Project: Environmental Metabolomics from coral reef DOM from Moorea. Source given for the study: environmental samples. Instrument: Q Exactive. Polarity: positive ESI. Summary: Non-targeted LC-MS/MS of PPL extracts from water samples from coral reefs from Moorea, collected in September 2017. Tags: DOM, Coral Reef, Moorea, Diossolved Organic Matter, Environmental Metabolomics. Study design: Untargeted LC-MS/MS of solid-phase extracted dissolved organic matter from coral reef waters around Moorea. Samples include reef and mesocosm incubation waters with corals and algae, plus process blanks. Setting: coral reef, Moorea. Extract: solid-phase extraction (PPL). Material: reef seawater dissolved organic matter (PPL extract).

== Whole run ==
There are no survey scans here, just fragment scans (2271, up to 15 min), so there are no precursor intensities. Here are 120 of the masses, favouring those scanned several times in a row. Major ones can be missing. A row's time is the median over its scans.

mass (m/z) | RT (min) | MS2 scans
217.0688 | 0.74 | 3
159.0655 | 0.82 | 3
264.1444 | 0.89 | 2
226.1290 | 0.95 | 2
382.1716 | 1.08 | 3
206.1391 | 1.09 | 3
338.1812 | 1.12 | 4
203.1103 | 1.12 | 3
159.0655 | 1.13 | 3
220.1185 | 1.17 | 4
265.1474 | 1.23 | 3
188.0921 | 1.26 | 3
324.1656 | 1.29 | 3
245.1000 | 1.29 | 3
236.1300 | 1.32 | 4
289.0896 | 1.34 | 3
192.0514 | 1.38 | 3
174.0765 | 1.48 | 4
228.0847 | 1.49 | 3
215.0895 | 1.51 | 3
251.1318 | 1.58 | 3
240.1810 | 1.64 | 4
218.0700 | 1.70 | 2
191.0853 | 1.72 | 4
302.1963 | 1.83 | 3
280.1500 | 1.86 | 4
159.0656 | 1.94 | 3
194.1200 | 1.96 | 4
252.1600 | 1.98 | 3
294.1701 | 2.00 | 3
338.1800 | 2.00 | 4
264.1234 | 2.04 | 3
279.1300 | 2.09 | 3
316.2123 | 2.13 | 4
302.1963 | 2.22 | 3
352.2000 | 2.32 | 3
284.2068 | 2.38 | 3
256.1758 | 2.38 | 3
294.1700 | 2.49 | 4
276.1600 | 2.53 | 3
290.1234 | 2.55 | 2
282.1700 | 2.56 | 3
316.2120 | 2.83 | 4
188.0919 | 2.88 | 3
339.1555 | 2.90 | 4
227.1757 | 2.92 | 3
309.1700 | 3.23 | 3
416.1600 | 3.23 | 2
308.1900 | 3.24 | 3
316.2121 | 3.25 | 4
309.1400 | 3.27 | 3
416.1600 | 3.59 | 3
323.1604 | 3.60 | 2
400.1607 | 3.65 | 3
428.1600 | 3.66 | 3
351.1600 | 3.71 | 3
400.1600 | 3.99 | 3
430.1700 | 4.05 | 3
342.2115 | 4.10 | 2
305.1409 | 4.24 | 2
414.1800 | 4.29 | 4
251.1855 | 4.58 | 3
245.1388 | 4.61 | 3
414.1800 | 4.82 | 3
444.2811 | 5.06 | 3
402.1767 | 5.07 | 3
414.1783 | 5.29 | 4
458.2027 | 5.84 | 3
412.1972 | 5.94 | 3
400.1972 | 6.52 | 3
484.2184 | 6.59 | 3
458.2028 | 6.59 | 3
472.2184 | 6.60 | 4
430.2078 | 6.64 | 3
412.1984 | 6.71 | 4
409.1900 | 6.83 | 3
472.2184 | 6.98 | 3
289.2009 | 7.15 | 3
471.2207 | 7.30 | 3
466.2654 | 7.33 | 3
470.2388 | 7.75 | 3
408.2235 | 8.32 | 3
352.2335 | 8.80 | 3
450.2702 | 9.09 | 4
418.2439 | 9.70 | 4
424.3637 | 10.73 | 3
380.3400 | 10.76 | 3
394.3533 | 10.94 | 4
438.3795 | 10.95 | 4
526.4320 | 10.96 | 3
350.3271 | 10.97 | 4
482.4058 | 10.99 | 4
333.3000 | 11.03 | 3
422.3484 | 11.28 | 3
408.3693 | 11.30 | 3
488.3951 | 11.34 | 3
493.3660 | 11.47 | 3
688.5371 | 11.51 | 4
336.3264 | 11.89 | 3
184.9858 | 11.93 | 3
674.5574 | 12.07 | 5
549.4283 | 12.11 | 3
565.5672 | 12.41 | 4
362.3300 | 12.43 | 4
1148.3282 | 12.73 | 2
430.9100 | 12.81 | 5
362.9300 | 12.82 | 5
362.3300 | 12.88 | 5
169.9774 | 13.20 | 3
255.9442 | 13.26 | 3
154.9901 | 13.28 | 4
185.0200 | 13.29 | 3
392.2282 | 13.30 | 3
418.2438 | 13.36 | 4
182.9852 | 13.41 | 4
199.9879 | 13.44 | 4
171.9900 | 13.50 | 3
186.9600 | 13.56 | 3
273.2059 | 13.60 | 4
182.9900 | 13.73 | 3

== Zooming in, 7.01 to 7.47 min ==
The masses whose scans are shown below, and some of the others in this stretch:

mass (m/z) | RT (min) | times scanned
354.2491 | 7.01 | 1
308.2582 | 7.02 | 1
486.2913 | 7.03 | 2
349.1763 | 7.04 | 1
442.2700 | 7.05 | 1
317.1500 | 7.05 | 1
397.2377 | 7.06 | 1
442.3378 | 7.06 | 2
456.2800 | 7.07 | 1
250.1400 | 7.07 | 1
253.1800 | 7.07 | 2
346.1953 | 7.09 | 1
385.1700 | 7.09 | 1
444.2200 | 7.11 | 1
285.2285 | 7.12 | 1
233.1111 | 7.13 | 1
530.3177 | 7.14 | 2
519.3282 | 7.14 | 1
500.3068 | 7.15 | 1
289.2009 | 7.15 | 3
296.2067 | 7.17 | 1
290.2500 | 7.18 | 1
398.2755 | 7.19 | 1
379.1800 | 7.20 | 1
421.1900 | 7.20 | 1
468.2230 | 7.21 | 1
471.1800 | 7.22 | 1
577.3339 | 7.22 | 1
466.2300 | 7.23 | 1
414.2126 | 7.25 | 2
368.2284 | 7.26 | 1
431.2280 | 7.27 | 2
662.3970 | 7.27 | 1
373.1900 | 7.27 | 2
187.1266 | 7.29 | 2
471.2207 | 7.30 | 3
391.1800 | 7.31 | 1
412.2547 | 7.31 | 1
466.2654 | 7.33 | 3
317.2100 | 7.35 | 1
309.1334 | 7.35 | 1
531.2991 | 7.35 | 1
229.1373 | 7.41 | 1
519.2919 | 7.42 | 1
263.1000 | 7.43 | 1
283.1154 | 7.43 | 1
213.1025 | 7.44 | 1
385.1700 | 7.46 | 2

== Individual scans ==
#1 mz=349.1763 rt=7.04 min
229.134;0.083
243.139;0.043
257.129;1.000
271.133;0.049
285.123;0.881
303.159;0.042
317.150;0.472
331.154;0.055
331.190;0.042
Likely formula C18H24N2O5 ([M+H]+, ion C18H25N2O5+). Estimated probability 0.90.
Fragment ions:
- 317.150 = C17H21N2O4+ (CH4O lost)
- 285.123 = C16H17N2O3+
- 271.133 = C17H19O3+ (CH6N2O2 lost)
- 257.129 = C15H17N2O2+ (C3H8O3 lost)
- 243.139 = C16H19O2+
- 229.134 = C14H17N2O+

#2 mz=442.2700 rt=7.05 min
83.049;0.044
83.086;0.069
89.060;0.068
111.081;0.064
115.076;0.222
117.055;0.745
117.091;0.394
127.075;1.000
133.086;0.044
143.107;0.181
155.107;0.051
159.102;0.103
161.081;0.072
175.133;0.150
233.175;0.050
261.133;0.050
Small ions: 161.081 C7H13O4+, 159.102 C8H15O3+, 155.107 C9H15O2+, 143.107 C8H15O2+, 127.075 C7H11O2+, 117.091 C6H13O2+, 117.055 C5H9O3+, 115.076 C6H11O2+, 111.081 C7H11O+, 89.060 C4H9O2+, 83.086 C6H11+.

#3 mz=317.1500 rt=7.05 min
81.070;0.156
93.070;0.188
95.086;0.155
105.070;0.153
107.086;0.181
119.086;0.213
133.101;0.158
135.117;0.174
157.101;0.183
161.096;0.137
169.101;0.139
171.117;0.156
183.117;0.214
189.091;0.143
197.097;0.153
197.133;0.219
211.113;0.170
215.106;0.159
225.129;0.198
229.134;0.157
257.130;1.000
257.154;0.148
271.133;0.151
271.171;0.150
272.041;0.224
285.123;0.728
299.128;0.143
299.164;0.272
Likely formula C17H20N2O4 ([M+H]+, ion C17H21N2O4+). A better scan would help confirm this. Estimated probability 0.84.
Fragment ions:
- 285.123 = C16H17N2O3+ (CH4O lost)
- 229.134 = C14H17N2O+ (C3H4O3 lost)
- 215.106 = C14H15O2+
- 197.133 = C15H17+
- 197.097 = C14H13O+
- 189.091 = C12H13O2+
- 183.117 = C14H15+
- 171.117 = C13H15+
- 169.101 = C13H13+
- 161.096 = C11H13O+
- 157.101 = C12H13+
- 135.117 = C10H15+
- 133.101 = C10H13+
- 119.086 = C9H11+
- 107.086 = C8H11+
- 105.070 = C8H9+
- 95.086 = C7H11+
- 93.070 = C7H9+
- 81.070 = C6H9+

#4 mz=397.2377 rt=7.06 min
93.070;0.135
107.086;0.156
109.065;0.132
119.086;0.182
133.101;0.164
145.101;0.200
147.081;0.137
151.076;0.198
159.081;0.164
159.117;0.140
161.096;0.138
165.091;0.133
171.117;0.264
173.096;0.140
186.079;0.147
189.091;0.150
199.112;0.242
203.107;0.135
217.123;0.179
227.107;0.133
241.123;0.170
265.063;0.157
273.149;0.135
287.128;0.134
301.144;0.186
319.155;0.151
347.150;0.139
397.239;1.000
Likely formula C25H32O4 ([M+H]+, ion C25H33O4+). Estimated probability 0.77.
Fragment ions:
- 397.239 = C25H33O4+ (precursor)
- 301.144 = C18H21O4+ (C7H12 lost)
- 287.128 = C17H19O4+
- 273.149 = C17H21O3+
- 241.123 = C16H17O2+
- 227.107 = C15H15O2+
- 217.123 = C14H17O2+
- 203.107 = C13H15O2+
- 199.112 = C14H15O+
- 189.091 = C12H13O2+
- 173.096 = C12H13O+
- 171.117 = C13H15+
- 165.091 = C10H13O2+
- 161.096 = C11H13O+
- 159.117 = C12H15+
- 159.081 = C11H11O+
- 151.076 = C9H11O2+
- 147.081 = C10H11O+
- 145.101 = C11H13+
- 133.101 = C10H13+
- 119.086 = C9H11+
- 109.065 = C7H9O+
- 107.086 = C8H11+
- 93.070 = C7H9+

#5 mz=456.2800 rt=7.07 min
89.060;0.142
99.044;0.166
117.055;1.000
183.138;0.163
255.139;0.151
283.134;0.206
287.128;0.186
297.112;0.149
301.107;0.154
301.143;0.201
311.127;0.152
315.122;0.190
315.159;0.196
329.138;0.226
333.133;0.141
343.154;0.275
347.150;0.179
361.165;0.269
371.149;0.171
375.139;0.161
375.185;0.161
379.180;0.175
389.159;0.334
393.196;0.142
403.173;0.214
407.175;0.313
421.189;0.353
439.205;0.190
Ion formula C20H42NO10+; adduct and structure open. A better scan would help confirm this. Some main peaks are unassigned, so the spectrum may be mixed.

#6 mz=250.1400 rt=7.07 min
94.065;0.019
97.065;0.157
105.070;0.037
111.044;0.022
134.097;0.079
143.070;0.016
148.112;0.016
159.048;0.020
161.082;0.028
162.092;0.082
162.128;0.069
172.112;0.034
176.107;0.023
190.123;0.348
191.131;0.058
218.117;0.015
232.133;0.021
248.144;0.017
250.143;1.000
Small ions: 111.044 C6H7O2+, 97.065 C6H9O+, 94.065 C6H8N+.

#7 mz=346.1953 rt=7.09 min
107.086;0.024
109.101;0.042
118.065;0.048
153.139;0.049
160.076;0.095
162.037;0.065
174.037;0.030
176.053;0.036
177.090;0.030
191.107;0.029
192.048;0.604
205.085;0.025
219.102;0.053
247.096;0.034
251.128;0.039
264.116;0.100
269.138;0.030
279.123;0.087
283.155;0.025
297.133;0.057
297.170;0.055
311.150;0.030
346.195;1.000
Ranked ion formulas (unconfirmed): C19H28N3OS+, score 0.19. Small ions: 153.139 C9H17N2+, 118.065 C8H8N+, 109.101 C8H13+.

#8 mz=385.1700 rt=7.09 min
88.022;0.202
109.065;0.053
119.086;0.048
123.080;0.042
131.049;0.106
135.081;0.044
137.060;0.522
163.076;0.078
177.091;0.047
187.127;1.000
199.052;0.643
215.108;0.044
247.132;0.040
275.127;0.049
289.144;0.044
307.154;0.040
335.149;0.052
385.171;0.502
Small ions: 137.060 C8H9O2+, 109.065 C7H9O+.

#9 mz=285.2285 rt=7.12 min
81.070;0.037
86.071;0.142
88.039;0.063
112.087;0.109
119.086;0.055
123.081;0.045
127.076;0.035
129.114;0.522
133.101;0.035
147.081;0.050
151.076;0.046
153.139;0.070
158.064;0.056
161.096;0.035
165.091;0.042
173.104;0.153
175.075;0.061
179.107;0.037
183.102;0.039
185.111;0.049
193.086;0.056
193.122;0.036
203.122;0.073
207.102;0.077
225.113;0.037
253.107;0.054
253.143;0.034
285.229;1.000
Ranked ion formulas (unconfirmed): C14H29N4O2+, score 0.17. Small ions: 173.104 C6H13N4O2+, 153.139 C9H17N2+, 133.101 C10H13+, 129.114 C5H13N4+, 119.086 C9H11+, 112.087 C5H10N3+, 88.039 C3H6NO2+, 86.071 C3H8N3+, 81.070 C6H9+.

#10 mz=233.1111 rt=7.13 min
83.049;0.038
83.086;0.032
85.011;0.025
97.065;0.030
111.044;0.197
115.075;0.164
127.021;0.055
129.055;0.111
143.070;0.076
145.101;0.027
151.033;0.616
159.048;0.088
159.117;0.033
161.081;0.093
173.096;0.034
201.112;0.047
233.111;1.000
Ion formula C13H17N2S+; adduct and structure open. A better scan would help confirm this.

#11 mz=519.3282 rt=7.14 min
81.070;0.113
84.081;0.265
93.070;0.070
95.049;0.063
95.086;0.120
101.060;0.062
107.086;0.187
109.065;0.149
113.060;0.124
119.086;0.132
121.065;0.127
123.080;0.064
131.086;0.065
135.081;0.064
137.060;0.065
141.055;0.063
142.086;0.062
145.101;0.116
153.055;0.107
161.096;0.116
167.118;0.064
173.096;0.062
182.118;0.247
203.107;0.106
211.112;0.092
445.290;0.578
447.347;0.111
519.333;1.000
Ranked ion formulas (unconfirmed): C25H47N2O9+, score 0.65. If C25H47N2O9+: fragment formulas: 445.290 C22H41N2O7+, 211.112 C15H15O+, 203.107 C13H15O2+, 182.118 C10H16NO2+, 173.096 C12H13O+, 167.118 C9H15N2O+, 161.096 C11H13O+, 153.055 C8H9O3+, 145.101 C11H13+, 142.086 C7H12NO2+, 141.055 C7H9O3+, 137.060 C8H9O2+, 135.081 C9H11O+, 131.086 C10H11+, 123.080 C8H11O+, 121.065 C8H9O+, 119.086 C9H11+, 113.060 C6H9O2+, 109.065 C7H9O+, 107.086 C8H11+, 101.060 C5H9O2+, 95.086 C7H11+, 95.049 C6H7O+, 93.070 C7H9+, 84.081 C5H10N+, 81.070 C6H9+.

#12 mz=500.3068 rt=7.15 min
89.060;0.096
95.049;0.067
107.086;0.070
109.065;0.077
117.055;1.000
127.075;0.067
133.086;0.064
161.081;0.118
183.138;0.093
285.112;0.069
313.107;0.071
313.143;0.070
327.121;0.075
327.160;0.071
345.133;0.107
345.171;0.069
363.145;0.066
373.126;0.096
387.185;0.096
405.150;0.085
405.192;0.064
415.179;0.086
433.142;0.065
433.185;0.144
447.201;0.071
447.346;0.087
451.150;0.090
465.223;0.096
Best ion formula, uncertain: C22H46NO11+. Estimated probability 0.79.
Fragment ions:
- 387.185 = C15H31O11+
- 183.138 = C11H19O2+
- 161.081 = C7H13O4+
- 133.086 = C6H13O3+
- 127.075 = C7H11O2+
- 117.055 = C5H9O3+
- 109.065 = C7H9O+
- 107.086 = C8H11+
- 95.049 = C6H7O+
- 89.060 = C4H9O2+

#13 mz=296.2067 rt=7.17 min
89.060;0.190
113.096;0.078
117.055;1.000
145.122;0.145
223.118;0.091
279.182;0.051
Tentatively methyl 2-[2-[2-(2-butoxyethoxy)ethoxy]ethoxy]acetate, CCCCOCCOCCOCCOCC(=O)OC (C13H26O6, [M+NH4]+). Estimated probability 0.66.
Possible structures for C13H26O6 [M+NH4]+ (probability):
- methyl 2-[2-[2-(2-butoxyethoxy)ethoxy]ethoxy]acetate, CCCCOCCOCCOCCOCC(=O)OC (66%)
- not listed (34%)
Fragment ions:
- 223.118 = C9H19O6+ (C4H11N lost)
- 145.122 = C8H17O2+
- 117.055 = C5H9O3+
- 113.096 = C7H13O+
- 89.060 = C4H9O2+

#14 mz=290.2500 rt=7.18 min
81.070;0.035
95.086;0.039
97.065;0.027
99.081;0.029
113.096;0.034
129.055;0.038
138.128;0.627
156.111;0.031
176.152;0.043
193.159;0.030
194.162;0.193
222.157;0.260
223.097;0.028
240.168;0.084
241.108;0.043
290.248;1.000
Small ions: 113.096 C7H13O+, 81.070 C6H9+.

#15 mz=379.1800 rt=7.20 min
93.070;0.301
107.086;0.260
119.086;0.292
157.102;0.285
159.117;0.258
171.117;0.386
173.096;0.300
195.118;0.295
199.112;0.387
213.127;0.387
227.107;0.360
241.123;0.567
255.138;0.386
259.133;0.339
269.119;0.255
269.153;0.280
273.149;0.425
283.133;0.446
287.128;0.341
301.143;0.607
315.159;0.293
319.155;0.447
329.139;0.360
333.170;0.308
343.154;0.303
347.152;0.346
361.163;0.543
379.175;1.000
Likely calcium adduct ion: CaC16H34NO4Cl+. Estimated probability 0.55.

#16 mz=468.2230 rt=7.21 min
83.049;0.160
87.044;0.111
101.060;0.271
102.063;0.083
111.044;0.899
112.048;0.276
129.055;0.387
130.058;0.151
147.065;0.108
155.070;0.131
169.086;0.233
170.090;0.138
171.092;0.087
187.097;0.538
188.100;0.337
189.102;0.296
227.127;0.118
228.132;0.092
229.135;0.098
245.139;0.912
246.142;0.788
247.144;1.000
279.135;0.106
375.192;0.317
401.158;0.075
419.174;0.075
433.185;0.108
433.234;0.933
Ion formula C23H34NO9+; adduct and structure open. A better scan would help confirm this.

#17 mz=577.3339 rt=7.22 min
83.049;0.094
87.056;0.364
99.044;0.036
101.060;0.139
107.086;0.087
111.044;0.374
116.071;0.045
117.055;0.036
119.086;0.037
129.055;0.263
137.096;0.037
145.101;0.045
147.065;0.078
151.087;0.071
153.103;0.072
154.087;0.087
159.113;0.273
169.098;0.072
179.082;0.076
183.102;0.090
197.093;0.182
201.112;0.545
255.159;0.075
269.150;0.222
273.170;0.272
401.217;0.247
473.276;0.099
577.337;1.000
Ranked ion formulas (unconfirmed): C27H49N2O11+, score 0.43. Small ions: 169.098 C8H13N2O2+, 159.113 C7H15N2O2+, 154.087 C8H12NO2+, 153.103 C8H13N2O+, 151.087 C8H11N2O+, 147.065 C6H11O4+, 145.101 C11H13+, 137.096 C9H13O+, 129.055 C6H9O3+, 119.086 C9H11+, 117.055 C5H9O3+, 116.071 C5H10NO2+, 111.044 C6H7O2+, 107.086 C8H11+, 101.060 C5H9O2+, 99.044 C5H7O2+, 87.056 C3H7N2O+, 83.049 C5H7O+.

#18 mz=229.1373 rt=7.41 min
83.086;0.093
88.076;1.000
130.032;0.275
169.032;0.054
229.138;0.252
Likely N-cyclohexylmorpholine-4-carbothioamide, S=C(NC1CCCCC1)N1CCOCC1 (C11H20N2OS, [M+H]+). Estimated probability 0.74. Likely class: Oxazinanes.
Possible structures for C11H20N2OS [M+H]+ (probability):
- N-cyclohexylmorpholine-4-carbothioamide, S=C(NC1CCCCC1)N1CCOCC1 (74%)
- not listed (26%)
Fragment ions:
- 229.138 = C11H21N2OS+ (precursor)
- 130.032 = C5H8NOS+ (piece *C(=S)N1CCOCC1)
- 88.076 = C4H10NO+ (piece *N1CCOCC1)
- 83.086 = C6H11+ (piece *C1CCCCC1)

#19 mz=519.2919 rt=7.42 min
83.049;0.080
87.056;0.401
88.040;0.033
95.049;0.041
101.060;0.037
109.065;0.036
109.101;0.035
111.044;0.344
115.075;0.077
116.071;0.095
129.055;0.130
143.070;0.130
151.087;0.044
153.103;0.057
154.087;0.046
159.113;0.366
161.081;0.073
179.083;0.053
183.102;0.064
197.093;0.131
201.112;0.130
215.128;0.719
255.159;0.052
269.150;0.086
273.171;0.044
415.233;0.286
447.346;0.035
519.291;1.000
Likely formula C24H42N2O10 ([M+H]+, ion C24H43N2O10+). Estimated probability 0.72.
Fragment ions:
- 519.291 = C24H43N2O10+ (precursor)
- 415.233 = C21H35O8+
- 273.171 = C14H25O5+
- 269.150 = C13H21N2O4+
- 255.159 = C14H23O4+
- 215.128 = C11H19O4+
- 201.112 = C10H17O4+
- 197.093 = C9H13N2O3+
- 183.102 = C10H15O3+
- 161.081 = C7H13O4+
- 159.113 = C7H15N2O2+
- 154.087 = C8H12NO2+
- 153.103 = C8H13N2O+
- 151.087 = C8H11N2O+
- 143.070 = C7H11O3+
- 129.055 = C6H9O3+
- 116.071 = C5H10NO2+
- 115.075 = C6H11O2+
- 111.044 = C6H7O2+
- 109.101 = C8H13+
- 109.065 = C7H9O+
- 101.060 = C5H9O2+
- 95.049 = C6H7O+
- 88.040 = C3H6NO2+
- 87.056 = C3H7N2O+
- 83.049 = C5H7O+

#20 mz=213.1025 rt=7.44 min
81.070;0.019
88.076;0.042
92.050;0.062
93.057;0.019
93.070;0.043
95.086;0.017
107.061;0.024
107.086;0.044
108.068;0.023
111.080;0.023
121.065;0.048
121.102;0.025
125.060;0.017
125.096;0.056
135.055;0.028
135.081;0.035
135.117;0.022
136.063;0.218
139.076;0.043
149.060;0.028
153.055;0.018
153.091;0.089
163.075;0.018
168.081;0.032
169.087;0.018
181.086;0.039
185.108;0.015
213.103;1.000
Likely formula C13H12N2O ([M+H]+, ion C13H13N2O+). Estimated probability 0.78.
Fragment ions:
- 213.103 = C13H13N2O+ (precursor)
- 185.108 = C12H13N2+ (CO lost)
- 168.081 = C12H10N+ (CH3NO lost)
- 136.063 = C7H8N2O+•
- 135.081 = C9H11O+ (C4H2N2 lost)
- 135.055 = C7H7N2O+ (C6H6 lost)
- 121.065 = C8H9O+ (C5H4N2 lost)
- 108.068 = C6H8N2+•
- 107.061 = C6H7N2+
- 93.070 = C7H9+
- 92.050 = C6H6N+
- 81.070 = C6H9+

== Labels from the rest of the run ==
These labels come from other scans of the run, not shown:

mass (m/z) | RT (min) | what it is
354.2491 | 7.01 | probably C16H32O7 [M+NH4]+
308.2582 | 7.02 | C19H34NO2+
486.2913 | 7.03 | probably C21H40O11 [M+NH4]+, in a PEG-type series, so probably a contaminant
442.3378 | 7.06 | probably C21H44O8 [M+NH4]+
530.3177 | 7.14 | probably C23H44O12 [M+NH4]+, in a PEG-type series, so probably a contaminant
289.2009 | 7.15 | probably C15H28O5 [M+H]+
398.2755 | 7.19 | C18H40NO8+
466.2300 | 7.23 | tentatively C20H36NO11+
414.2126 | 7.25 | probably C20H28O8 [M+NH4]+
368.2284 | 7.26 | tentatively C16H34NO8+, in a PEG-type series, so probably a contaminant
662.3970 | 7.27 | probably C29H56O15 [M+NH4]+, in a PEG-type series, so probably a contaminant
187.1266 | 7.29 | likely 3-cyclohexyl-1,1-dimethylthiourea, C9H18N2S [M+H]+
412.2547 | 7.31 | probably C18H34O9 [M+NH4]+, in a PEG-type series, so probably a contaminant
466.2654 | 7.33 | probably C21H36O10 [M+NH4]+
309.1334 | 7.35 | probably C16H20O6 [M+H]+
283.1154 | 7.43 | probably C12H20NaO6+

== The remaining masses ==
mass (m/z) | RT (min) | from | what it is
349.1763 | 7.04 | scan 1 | probably C18H24N2O5 [M+H]+
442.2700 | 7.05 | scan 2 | unassigned
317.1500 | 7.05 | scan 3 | probably C17H20N2O4 [M+H]+
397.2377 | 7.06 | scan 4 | probably C25H32O4 [M+H]+
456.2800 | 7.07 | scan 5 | probably C20H42NO10+ (the spectrum may be mixed), in a PEG-type series, so probably a contaminant
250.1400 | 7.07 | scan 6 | unassigned
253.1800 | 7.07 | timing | probably [M+H-2H2O]+ of the molecule that gives 289.2009 (C15H28O5)
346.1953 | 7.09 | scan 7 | unassigned
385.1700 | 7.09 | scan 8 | unassigned
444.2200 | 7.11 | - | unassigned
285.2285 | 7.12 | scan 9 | unassigned
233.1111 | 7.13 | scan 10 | probably C13H17N2S+
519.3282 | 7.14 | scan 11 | unassigned
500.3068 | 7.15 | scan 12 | tentatively C22H46NO11+, in a PEG-type series, so probably a contaminant
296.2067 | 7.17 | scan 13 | tentatively methyl 2-[2-[2-(2-butoxyethoxy)ethoxy]ethoxy]acetate, C13H26O6 [M+NH4]+, usually a lab contaminant
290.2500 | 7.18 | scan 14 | unassigned
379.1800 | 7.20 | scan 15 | probably a calcium adduct ion
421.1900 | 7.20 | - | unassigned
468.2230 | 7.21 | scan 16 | probably C23H34NO9+
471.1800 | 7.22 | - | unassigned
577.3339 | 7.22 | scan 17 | unassigned
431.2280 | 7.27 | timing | probably [M+H-H2O]+ of the molecule that gives 466.2654 (C21H36O10)
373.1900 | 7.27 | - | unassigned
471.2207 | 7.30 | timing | probably [M+Na]+ of the molecule that gives 466.2654 (C21H36O10)
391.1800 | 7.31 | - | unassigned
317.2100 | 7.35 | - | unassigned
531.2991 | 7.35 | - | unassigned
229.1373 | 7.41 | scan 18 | likely N-cyclohexylmorpholine-4-carbothioamide, C11H20N2OS [M+H]+, usually a lab contaminant
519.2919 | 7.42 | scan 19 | probably C24H42N2O10 [M+H]+
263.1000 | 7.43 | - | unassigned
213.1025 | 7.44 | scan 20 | probably C13H12N2O [M+H]+
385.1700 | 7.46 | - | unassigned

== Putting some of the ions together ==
- At 7.15 min, 2 masses probably come from one molecule, C15H28O5: 289.2009 [M+H]+ and 253.1800 [M+H-2H2O]+.
- At 7.33 min, 3 masses probably come from one molecule, C21H36O10: 466.2654 [M+NH4]+, 471.2207 [M+Na]+ and 431.2280 [M+H-H2O]+.